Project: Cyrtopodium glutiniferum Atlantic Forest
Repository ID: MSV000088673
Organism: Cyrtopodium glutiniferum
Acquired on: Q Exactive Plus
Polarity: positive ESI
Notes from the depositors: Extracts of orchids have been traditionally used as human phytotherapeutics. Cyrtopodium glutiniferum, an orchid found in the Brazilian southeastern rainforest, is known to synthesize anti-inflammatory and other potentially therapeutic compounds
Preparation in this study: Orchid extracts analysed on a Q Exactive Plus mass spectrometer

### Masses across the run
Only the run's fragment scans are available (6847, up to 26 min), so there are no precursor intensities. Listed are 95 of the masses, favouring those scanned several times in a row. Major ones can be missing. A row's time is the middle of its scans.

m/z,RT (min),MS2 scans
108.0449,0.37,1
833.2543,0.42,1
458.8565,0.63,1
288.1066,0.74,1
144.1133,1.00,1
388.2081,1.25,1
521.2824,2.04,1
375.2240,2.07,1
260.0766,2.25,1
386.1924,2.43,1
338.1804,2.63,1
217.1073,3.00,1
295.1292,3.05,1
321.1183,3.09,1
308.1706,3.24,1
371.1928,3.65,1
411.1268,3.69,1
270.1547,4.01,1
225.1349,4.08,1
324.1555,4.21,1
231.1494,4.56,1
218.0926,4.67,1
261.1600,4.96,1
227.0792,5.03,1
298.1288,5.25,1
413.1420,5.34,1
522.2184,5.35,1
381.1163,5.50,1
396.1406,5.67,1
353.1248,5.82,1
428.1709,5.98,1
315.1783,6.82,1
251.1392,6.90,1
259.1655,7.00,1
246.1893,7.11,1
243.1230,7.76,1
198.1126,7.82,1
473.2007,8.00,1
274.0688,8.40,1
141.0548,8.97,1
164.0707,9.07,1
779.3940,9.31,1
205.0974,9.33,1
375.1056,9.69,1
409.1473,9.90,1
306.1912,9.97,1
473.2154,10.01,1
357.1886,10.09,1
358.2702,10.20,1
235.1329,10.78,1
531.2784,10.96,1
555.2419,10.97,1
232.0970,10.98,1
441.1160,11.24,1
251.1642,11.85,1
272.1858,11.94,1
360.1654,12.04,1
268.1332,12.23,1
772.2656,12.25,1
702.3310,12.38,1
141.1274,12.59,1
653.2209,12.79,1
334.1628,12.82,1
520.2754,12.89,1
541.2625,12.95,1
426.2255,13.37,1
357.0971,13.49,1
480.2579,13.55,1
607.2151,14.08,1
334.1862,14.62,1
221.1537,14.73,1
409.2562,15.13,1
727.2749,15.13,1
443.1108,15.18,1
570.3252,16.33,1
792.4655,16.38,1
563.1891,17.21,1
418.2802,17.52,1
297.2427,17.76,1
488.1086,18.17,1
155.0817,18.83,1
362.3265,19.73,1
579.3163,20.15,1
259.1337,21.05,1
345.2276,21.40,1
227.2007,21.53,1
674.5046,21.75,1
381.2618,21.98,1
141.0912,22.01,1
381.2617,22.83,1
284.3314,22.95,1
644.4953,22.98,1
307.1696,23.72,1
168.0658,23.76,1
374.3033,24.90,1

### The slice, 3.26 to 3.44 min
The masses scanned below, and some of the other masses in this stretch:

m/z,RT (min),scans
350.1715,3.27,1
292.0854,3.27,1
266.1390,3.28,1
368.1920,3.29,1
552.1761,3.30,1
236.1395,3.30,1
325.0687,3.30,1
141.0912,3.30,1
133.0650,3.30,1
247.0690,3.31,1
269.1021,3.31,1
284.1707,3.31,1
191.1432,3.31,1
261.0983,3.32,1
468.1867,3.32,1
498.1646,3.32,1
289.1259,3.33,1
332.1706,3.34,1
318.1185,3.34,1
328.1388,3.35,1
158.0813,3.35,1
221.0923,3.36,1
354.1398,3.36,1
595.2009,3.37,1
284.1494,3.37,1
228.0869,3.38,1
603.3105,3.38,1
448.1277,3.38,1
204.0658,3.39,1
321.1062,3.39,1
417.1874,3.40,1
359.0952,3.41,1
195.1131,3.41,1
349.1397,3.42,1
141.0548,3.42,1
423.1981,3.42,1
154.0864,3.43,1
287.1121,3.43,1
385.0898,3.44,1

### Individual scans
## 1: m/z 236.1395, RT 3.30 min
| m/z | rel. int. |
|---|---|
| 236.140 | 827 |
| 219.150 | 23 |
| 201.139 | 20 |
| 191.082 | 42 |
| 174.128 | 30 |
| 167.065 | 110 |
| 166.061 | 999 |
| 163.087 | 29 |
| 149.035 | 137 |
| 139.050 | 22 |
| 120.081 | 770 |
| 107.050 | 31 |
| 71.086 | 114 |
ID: Ion C12H18N3O2+, likely [M+H]+ of C12H17N3O2; structure open.
Fragment ions:
m/z 236.140 precursor
m/z 191.082 C10H11N2O2+ loss of C2H7N
m/z 166.061 C7H8N3O2+ loss of C5H10
m/z 149.035 C7H5N2O2+ loss of C5H13N
m/z 120.081 C8H10N+
m/z 71.086 C5H11+

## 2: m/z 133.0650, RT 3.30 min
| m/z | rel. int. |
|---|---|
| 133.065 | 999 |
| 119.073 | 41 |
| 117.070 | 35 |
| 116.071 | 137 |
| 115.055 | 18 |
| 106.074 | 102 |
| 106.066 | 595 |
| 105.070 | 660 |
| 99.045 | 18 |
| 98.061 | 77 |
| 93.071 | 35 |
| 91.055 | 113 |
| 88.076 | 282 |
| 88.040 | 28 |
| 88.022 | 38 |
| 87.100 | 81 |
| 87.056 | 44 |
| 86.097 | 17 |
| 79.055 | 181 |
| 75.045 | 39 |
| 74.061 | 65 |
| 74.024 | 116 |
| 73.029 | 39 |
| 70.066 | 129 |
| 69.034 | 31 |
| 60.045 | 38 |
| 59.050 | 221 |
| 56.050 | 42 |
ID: Mass differences fit CO to 105.070, C2H2O to 91.055. By mass alone: 117.070 C9H9+, 105.070 C8H9+, 93.071 C7H9+, 91.055 C7H7+, 79.055 C6H7+, 56.050 C3H6N+.

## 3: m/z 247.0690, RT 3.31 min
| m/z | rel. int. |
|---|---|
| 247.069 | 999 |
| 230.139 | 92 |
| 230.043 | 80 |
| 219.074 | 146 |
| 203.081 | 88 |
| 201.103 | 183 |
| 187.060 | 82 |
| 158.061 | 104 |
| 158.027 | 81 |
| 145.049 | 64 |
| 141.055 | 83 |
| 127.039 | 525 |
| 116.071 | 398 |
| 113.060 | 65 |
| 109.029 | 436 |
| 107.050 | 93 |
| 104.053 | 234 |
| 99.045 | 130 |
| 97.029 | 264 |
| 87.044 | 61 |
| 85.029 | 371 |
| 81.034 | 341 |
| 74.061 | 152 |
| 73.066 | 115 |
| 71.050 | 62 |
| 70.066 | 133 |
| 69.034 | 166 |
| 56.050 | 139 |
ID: Mass differences fit NH3 to 230.043, CO to 219.074, CO2 to 203.081. By mass alone: 141.055 C7H9O3+, 127.039 C6H7O3+, 116.071 C5H10NO2+, 113.060 C6H9O2+, 109.029 C6H5O2+, 107.050 C7H7O+, 99.045 C5H7O2+, 97.029 C5H5O2+, 87.044 C4H7O2+, 85.029 C4H5O2+, 81.034 C5H5O+, 74.061 C3H8NO+, 73.066 C4H9O+, 71.050 C4H7O+, 69.034 C4H5O+. Tentative formulas, best first: C5H16N2O7P+, score 0.13.

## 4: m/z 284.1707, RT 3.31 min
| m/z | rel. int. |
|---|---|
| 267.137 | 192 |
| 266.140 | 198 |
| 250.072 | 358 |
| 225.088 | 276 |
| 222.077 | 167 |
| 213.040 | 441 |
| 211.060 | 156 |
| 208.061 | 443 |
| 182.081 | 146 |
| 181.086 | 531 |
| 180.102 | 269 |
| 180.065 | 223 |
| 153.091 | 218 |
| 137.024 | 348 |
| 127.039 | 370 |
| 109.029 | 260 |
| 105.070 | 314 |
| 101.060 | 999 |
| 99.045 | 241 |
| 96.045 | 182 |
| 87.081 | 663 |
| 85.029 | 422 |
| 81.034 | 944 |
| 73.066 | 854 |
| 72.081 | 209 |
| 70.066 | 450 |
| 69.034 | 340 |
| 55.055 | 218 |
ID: Tentative composition C11H26NO7+.
Fragment ions:
m/z 182.081 C9H12NO3+
m/z 181.086 C10H13O3+
m/z 180.102 C10H14NO2+
m/z 153.091 C9H13O2+
m/z 137.024 C7H5O3+
m/z 127.039 C6H7O3+
m/z 109.029 C6H5O2+
m/z 105.070 C8H9+
m/z 101.060 C5H9O2+
m/z 99.045 C5H7O2+
m/z 87.081 C5H11O+
m/z 85.029 C4H5O2+
m/z 81.034 C5H5O+
m/z 73.066 C4H9O+
m/z 69.034 C4H5O+
m/z 55.055 C4H7+

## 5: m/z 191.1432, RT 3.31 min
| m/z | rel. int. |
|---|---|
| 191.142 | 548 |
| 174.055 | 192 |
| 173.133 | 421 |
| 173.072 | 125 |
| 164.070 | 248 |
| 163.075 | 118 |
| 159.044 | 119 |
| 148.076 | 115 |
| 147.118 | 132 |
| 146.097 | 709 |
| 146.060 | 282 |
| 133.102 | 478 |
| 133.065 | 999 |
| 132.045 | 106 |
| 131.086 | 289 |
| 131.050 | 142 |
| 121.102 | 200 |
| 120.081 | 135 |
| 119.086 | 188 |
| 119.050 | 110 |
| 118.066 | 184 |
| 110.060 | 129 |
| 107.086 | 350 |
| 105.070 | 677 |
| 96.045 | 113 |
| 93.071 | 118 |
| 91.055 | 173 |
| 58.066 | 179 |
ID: Mass differences fit H2O to 173.133. By mass alone: 147.118 C11H15+, 133.102 C10H13+, 131.086 C10H11+, 121.102 C9H13+, 120.081 C8H10N+, 119.086 C9H11+, 118.066 C8H8N+, 107.086 C8H11+, 105.070 C8H9+, 93.071 C7H9+, 91.055 C7H7+.

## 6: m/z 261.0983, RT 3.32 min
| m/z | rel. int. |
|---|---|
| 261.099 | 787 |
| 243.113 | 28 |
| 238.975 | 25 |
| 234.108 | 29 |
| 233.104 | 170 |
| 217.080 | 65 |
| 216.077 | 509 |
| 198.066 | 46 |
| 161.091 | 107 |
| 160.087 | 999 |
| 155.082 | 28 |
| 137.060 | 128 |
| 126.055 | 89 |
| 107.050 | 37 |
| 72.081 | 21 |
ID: Ion C12H13N4O3+, likely [M+H]+ of C12H12N4O3; structure open.
Fragment ions:
m/z 261.099 precursor
m/z 233.104 C11H13N4O2+ loss of CO
m/z 216.077 C11H10N3O2+ loss of CH3NO
m/z 198.066 C11H8N3O+ loss of CH5NO2
m/z 160.087 C9H10N3+
m/z 137.060 C8H9O2+
m/z 126.055 C6H8NO2+

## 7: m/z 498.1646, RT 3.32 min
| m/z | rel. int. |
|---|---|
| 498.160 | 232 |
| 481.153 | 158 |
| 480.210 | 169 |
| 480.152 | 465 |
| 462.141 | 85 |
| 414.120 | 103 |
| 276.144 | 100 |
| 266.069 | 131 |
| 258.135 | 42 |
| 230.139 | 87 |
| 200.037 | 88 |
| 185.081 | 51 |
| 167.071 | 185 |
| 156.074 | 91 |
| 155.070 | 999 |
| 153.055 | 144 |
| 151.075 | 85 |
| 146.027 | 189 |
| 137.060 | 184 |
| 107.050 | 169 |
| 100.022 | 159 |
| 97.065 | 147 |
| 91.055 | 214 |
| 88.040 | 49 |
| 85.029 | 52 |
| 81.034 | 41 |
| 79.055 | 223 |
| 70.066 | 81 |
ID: By mass alone: 167.071 C9H11O3+, 155.070 C8H11O3+, 107.050 C7H7O+, 97.065 C6H9O+, 91.055 C7H7+, 85.029 C4H5O2+, 79.055 C6H7+, 70.066 C4H8N+.

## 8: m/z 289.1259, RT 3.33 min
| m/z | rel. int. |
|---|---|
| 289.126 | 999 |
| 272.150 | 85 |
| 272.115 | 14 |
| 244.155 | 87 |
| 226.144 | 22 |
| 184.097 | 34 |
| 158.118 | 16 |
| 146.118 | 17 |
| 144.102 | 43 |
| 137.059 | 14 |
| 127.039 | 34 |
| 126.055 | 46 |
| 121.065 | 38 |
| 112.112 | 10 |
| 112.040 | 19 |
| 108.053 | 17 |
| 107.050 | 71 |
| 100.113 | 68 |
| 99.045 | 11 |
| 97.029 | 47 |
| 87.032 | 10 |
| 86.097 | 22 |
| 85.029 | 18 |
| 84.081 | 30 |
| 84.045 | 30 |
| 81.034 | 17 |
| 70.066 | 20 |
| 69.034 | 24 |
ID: By mass alone: 146.118 C7H16NO2+, 144.102 C7H14NO2+, 126.055 C6H8NO2+, 121.065 C8H9O+, 112.112 C7H14N+, 112.040 C5H6NO2+, 107.050 C7H7O+, 100.113 C6H14N+, 99.045 C5H7O2+, 97.029 C5H5O2+, 86.097 C5H12N+, 85.029 C4H5O2+, 84.081 C5H10N+, 84.045 C4H6NO+, 81.034 C5H5O+, 70.066 C4H8N+, 69.034 C4H5O+.

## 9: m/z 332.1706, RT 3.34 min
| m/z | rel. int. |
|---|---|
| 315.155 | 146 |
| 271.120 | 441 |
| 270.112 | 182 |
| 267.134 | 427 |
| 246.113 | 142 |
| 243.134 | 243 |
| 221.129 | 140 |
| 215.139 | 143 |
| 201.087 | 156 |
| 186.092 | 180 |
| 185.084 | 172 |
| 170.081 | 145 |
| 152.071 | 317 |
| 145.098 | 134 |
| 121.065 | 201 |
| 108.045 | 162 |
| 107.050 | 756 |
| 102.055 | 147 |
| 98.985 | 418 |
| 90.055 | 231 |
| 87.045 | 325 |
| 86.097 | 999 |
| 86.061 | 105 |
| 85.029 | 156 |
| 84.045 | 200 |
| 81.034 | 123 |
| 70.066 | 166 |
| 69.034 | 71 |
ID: By mass alone: 152.071 C8H10NO2+, 145.098 C6H13N2O2+, 121.065 C8H9O+, 108.045 C6H6NO+, 107.050 C7H7O+, 102.055 C4H8NO2+, 90.055 C3H8NO2+, 87.045 C4H7O2+, 86.097 C5H12N+, 86.061 C4H8NO+, 85.029 C4H5O2+, 84.045 C4H6NO+, 81.034 C5H5O+, 70.066 C4H8N+, 69.034 C4H5O+.

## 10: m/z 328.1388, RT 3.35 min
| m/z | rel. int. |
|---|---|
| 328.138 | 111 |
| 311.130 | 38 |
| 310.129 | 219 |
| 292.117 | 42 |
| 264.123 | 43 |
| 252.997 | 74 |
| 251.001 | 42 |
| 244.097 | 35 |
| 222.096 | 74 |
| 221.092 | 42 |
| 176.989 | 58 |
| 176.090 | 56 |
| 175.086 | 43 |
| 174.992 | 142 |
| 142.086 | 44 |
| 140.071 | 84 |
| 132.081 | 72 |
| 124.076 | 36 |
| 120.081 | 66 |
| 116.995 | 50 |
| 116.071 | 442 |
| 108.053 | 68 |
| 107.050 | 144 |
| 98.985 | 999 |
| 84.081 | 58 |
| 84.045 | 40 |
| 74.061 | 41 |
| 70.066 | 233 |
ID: Mass differences fit H2O to 310.129. By mass alone: 140.071 C7H10NO2+, 132.081 C9H10N+, 120.081 C8H10N+, 116.071 C5H10NO2+, 107.050 C7H7O+, 84.081 C5H10N+, 70.066 C4H8N+.

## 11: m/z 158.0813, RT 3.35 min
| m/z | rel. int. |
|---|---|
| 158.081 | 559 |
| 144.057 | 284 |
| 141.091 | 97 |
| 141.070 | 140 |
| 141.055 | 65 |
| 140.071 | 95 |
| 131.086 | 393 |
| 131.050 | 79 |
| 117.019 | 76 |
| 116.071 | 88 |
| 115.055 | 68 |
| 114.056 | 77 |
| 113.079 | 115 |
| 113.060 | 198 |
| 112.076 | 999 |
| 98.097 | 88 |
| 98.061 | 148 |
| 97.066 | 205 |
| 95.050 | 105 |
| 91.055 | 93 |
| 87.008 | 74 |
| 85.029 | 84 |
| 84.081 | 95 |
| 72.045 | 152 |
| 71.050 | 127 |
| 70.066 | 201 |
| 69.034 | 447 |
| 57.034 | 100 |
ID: Ion C7H12NO3+, likely [M+H]+ of C7H11NO3; structure open.
Fragment ions:
m/z 158.081 precursor
m/z 141.055 C7H9O3+ loss of NH3
m/z 140.071 C7H10NO2+ loss of H2O
m/z 116.071 C5H10NO2+ loss of C2H2O
m/z 114.056 C5H8NO2+ loss of C2H4O
m/z 113.060 C6H9O2+ loss of CH3NO
m/z 112.076 C6H10NO+ loss of CH2O2
m/z 98.061 C5H8NO+ loss of C2H4O2
m/z 97.066 C6H9O+ loss of CH3NO2
m/z 95.050 C6H7O+ loss of CH5NO2
m/z 87.008 C3H3O3+ loss of C4H9N
m/z 85.029 C4H5O2+ loss of C3H7NO
m/z 84.081 C5H10N+ loss of C2H2O3
m/z 72.045 C3H6NO+ loss of C4H6O2
m/z 71.050 C4H7O+ loss of C3H5NO2
m/z 70.066 C4H8N+ loss of C3H4O3
m/z 69.034 C4H5O+ loss of C3H7NO2
m/z 57.034 C3H5O+
Ranked candidates for C7H11NO3 [M+H]+:
7% 2-amino-5-methyl-4-oxohex-5-enoic acid, C=C(C)C(=O)CC(N)C(=O)O
5% 2-amino-4-oxohept-5-enoic acid, CC=CC(=O)CC(N)C(=O)O
88% not listed

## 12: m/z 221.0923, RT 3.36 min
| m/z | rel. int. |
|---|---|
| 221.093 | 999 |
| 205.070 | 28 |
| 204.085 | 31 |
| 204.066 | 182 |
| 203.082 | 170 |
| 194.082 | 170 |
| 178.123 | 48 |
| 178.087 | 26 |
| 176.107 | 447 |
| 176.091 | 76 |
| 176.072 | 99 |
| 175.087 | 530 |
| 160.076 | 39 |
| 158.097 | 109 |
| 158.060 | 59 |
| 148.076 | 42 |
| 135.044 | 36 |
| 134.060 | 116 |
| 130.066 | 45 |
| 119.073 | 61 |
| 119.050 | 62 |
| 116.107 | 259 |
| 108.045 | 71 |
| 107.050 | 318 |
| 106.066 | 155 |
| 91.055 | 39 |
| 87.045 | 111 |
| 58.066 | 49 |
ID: Ion C11H13N2O3+, likely [M+H]+ of C11H12N2O3; structure open.
Fragment ions:
m/z 221.093 precursor
m/z 204.066 C11H10NO3+ loss of NH3
m/z 203.082 C11H11N2O2+ loss of H2O
m/z 194.082 C10H12NO3+ loss of HCN
m/z 178.087 C10H12NO2+ loss of HNCO
m/z 176.072 C10H10NO2+ loss of CH3NO
m/z 175.087 C10H11N2O+ loss of CH2O2
m/z 160.076 C10H10NO+ loss of CH3NO2
m/z 158.060 C10H8NO+ loss of CH5NO2
m/z 148.076 C9H10NO+ loss of C2H3NO2
m/z 135.044 C8H7O2+ loss of C3H6N2O
m/z 134.060 C8H8NO+ loss of C3H5NO2
m/z 130.066 C9H8N+ loss of C2H5NO3
m/z 119.073 C8H9N+•
m/z 119.050 C8H7O+
m/z 108.045 C6H6NO+
m/z 107.050 C7H7O+
m/z 106.066 C7H8N+
m/z 91.055 C7H7+
m/z 87.045 C4H7O2+
m/z 58.066 C3H8N+

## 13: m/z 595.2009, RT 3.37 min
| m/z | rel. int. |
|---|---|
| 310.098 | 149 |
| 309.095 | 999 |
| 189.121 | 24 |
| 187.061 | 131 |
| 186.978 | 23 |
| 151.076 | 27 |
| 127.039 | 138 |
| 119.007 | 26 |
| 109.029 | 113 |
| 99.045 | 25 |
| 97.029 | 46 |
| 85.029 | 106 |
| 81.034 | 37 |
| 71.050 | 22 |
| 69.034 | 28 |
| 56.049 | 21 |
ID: By mass alone: 127.039 C6H7O3+, 109.029 C6H5O2+, 85.029 C4H5O2+. Tentative formulas, best first: C26H36NaO14+, score 0.43.

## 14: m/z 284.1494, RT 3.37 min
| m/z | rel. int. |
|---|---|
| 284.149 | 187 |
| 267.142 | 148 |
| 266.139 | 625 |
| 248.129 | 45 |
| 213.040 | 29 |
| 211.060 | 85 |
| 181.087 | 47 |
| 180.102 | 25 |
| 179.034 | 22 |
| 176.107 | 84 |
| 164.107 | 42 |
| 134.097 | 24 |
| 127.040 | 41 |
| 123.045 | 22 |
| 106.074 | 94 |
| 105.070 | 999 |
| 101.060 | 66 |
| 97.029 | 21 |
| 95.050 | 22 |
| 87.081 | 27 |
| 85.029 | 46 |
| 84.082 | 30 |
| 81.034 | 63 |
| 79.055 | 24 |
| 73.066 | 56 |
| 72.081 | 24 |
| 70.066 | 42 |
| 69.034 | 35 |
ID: [M+H]+ of C14H21NO5; a weak lead is 3,4,5,6-tetrahydroxy-2-(2-phenylethylamino)hexanal, O=CC(NCCc1ccccc1)C(O)C(O)C(O)CO or something close to it.
Fragment ions:
m/z 284.149 precursor
m/z 266.139 C14H20NO4+ loss of H2O
m/z 248.129 C14H18NO3+ loss of 2 H2O
m/z 211.060 C10H11O5+ loss of C4H11N
m/z 181.087 C10H13O3+
m/z 176.107 C11H14NO+
m/z 164.107 C10H14NO+
m/z 127.040 C6H7O3+
m/z 105.070 C8H9+
m/z 101.060 C5H9O2+
m/z 85.029 C4H5O2+
m/z 81.034 C5H5O+
m/z 73.066 C4H9O+
m/z 70.066 C4H8N+
Ranked candidates for C14H21NO5 [M+H]+:
10% 3,4,5,6-tetrahydroxy-2-(2-phenylethylamino)hexanal, O=CC(NCCc1ccccc1)C(O)C(O)C(O)CO
4% OCC1OC(O)C(NCCc2ccccc2)C(O)C1O (in silico)
86% not listed

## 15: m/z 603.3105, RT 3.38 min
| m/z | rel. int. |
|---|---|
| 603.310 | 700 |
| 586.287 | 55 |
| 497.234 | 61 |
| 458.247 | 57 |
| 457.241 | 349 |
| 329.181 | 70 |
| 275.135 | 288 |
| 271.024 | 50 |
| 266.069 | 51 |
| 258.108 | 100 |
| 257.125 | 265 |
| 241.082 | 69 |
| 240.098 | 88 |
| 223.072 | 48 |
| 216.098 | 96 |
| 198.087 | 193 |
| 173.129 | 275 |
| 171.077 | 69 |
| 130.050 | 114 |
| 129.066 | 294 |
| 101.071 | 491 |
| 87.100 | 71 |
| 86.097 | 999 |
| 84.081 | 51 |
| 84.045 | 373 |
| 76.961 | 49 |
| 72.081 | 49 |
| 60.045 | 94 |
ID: Tentative composition C24H43N8O10+.
Fragment ions:
m/z 603.310 precursor
m/z 586.287 C24H40N7O10+ loss of NH3
m/z 497.234 C16H33N8O10+
m/z 329.181 C13H29O9+
m/z 275.135 C8H17N7O4+•
m/z 258.108 C8H14N6O4+•
m/z 241.082 C10H13N2O5+
m/z 223.072 C10H11N2O4+
m/z 198.087 C8H12N3O3+
m/z 173.129 C8H17N2O2+
m/z 171.077 C7H11N2O3+
m/z 130.050 C5H8NO3+
m/z 129.066 C5H9N2O2+
m/z 101.071 C4H9N2O+
m/z 86.097 C5H12N+
m/z 84.081 C5H10N+
m/z 84.045 C4H6NO+
m/z 72.081 C4H10N+
m/z 60.045 C2H6NO+

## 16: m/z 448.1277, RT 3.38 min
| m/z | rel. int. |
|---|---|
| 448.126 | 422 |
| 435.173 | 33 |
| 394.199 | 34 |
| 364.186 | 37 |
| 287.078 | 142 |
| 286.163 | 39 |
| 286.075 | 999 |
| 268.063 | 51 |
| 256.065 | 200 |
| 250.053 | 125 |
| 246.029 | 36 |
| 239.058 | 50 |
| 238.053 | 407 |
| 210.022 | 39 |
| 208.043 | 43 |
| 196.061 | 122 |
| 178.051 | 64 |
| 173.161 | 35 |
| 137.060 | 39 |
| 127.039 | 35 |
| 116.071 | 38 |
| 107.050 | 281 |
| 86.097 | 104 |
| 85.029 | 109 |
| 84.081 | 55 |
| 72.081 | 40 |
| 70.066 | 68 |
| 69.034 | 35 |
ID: Mass differences fit C6H10O5 to 286.075. By mass alone: 107.050 C7H7O+, 86.097 C5H12N+, 85.029 C4H5O2+, 84.081 C5H10N+, 70.066 C4H8N+.

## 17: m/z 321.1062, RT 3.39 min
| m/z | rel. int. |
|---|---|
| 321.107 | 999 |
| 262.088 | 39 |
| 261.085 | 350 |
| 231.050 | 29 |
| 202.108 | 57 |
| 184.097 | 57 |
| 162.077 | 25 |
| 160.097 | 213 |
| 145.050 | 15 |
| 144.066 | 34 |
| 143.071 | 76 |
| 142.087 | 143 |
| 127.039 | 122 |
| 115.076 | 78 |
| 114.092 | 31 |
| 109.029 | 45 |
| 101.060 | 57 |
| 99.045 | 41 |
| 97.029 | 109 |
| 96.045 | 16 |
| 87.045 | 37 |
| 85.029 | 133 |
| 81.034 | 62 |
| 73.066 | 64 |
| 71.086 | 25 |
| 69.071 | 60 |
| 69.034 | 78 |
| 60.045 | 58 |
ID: Mass differences fit C2H4O2 to 261.085. By mass alone: 162.077 C6H12NO4+, 160.097 C7H14NO3+, 144.066 C6H10NO3+, 143.071 C7H11O3+, 142.087 C7H12NO2+, 127.039 C6H7O3+, 115.076 C6H11O2+, 114.092 C6H12NO+, 109.029 C6H5O2+, 101.060 C5H9O2+, 99.045 C5H7O2+, 97.029 C5H5O2+, 87.045 C4H7O2+, 85.029 C4H5O2+, 81.034 C5H5O+, 71.086 C5H11+, 69.034 C4H5O+. Tentative formulas, best first: C13H18N2NaO6+, score 0.10.

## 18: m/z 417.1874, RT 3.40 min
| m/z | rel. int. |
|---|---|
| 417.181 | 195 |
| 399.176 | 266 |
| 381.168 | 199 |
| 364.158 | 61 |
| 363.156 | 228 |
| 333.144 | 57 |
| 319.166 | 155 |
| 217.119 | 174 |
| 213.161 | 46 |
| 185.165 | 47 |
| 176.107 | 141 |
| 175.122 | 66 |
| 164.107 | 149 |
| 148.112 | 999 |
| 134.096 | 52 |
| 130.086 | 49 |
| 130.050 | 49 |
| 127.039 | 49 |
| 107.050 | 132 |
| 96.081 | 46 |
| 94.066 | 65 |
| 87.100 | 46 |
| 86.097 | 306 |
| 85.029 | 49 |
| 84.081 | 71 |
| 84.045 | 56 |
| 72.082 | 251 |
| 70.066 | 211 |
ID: Mass differences fit 2 H2O to 381.168, 3 H2O to 363.156. Tentative formulas, best first: C18H29N2O9+, score 0.86. The first would be C18H28N2O9 as [M+H]+. Assuming C18H29N2O9+: fragment formulas: 381.168 C18H25N2O7+, 363.156 C18H23N2O6+, 319.166 C17H23N2O4+, 217.119 C9H17N2O4+, 213.161 C11H21N2O2+, 185.165 C10H21N2O+, 176.107 C11H14NO+, 164.107 C10H14NO+, 148.112 C10H14N+, 134.096 C9H12N+, 130.086 C6H12NO2+, 130.050 C5H8NO3+, 127.039 C6H7O3+, 107.050 C7H7O+, 96.081 C6H10N+, 94.066 C6H8N+, 86.097 C5H12N+, 85.029 C4H5O2+, 84.081 C5H10N+, 84.045 C4H6NO+, 72.082 C4H10N+, 70.066 C4H8N+.

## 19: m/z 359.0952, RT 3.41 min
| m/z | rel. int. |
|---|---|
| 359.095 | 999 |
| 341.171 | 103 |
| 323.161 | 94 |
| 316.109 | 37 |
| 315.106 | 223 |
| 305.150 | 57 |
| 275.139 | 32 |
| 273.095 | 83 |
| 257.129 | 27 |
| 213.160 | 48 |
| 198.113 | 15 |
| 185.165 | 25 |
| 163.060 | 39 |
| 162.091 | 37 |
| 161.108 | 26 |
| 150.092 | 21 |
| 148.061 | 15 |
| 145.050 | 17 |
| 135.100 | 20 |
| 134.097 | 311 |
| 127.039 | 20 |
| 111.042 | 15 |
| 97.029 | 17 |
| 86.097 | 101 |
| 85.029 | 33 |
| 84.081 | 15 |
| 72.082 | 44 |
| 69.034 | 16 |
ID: Mass differences fit CO2 to 315.106, C3H2O3 to 273.095. By mass alone: 150.092 C9H12NO+, 134.097 C9H12N+, 127.039 C6H7O3+, 97.029 C5H5O2+, 86.097 C5H12N+, 85.029 C4H5O2+, 69.034 C4H5O+.

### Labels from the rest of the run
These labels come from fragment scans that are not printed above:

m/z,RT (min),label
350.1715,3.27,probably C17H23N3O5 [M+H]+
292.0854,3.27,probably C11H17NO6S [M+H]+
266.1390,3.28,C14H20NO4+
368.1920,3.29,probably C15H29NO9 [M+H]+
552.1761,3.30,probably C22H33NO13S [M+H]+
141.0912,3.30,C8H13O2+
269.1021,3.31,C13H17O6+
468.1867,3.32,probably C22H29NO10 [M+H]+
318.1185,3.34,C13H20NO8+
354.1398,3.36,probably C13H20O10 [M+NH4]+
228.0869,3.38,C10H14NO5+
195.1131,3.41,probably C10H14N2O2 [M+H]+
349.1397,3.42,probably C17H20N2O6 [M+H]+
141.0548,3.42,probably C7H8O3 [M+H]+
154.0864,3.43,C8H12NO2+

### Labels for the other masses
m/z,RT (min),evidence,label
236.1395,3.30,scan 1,probably C12H17N3O2 [M+H]+
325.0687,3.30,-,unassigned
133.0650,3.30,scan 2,unassigned
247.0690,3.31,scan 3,unassigned
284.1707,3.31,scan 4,tentatively C11H26NO7+
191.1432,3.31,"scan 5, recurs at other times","unassigned (perhaps background, or a peak's tail)"
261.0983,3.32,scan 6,probably C12H12N4O3 [M+H]+
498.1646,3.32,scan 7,unassigned
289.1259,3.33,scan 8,unassigned
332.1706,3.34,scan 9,unassigned
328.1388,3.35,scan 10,unassigned
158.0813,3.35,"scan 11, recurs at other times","probably C7H11NO3 [M+H]+ (perhaps background, or a peak's tail)"
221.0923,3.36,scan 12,probably C11H12N2O3 [M+H]+
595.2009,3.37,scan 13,unassigned
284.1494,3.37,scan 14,"tentatively 3,4,5,6-tetrahydroxy-2-(2-phenylethylamino)hexanal or an isomer, C14H21NO5 [M+H]+"
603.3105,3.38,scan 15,tentatively C24H43N8O10+
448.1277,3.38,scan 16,unassigned
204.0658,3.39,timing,probably [M+H-NH3]+ of the molecule that gives 221.0923 (C11H12N2O3)
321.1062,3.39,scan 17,unassigned
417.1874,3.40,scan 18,unassigned
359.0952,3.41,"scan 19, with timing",probably [M+Na]+ of the molecule that gives 354.1398 (C13H20O10)
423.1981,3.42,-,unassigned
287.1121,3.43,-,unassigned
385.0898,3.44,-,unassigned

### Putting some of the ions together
- At 3.36 min, 2 masses probably come from one molecule, C11H12N2O3: 221.0923 [M+H]+ and 204.0658 [M+H-NH3]+.
- At 3.36 min, 2 masses probably come from one molecule, C13H20O10: 354.1398 [M+NH4]+ and 359.0952 [M+Na]+.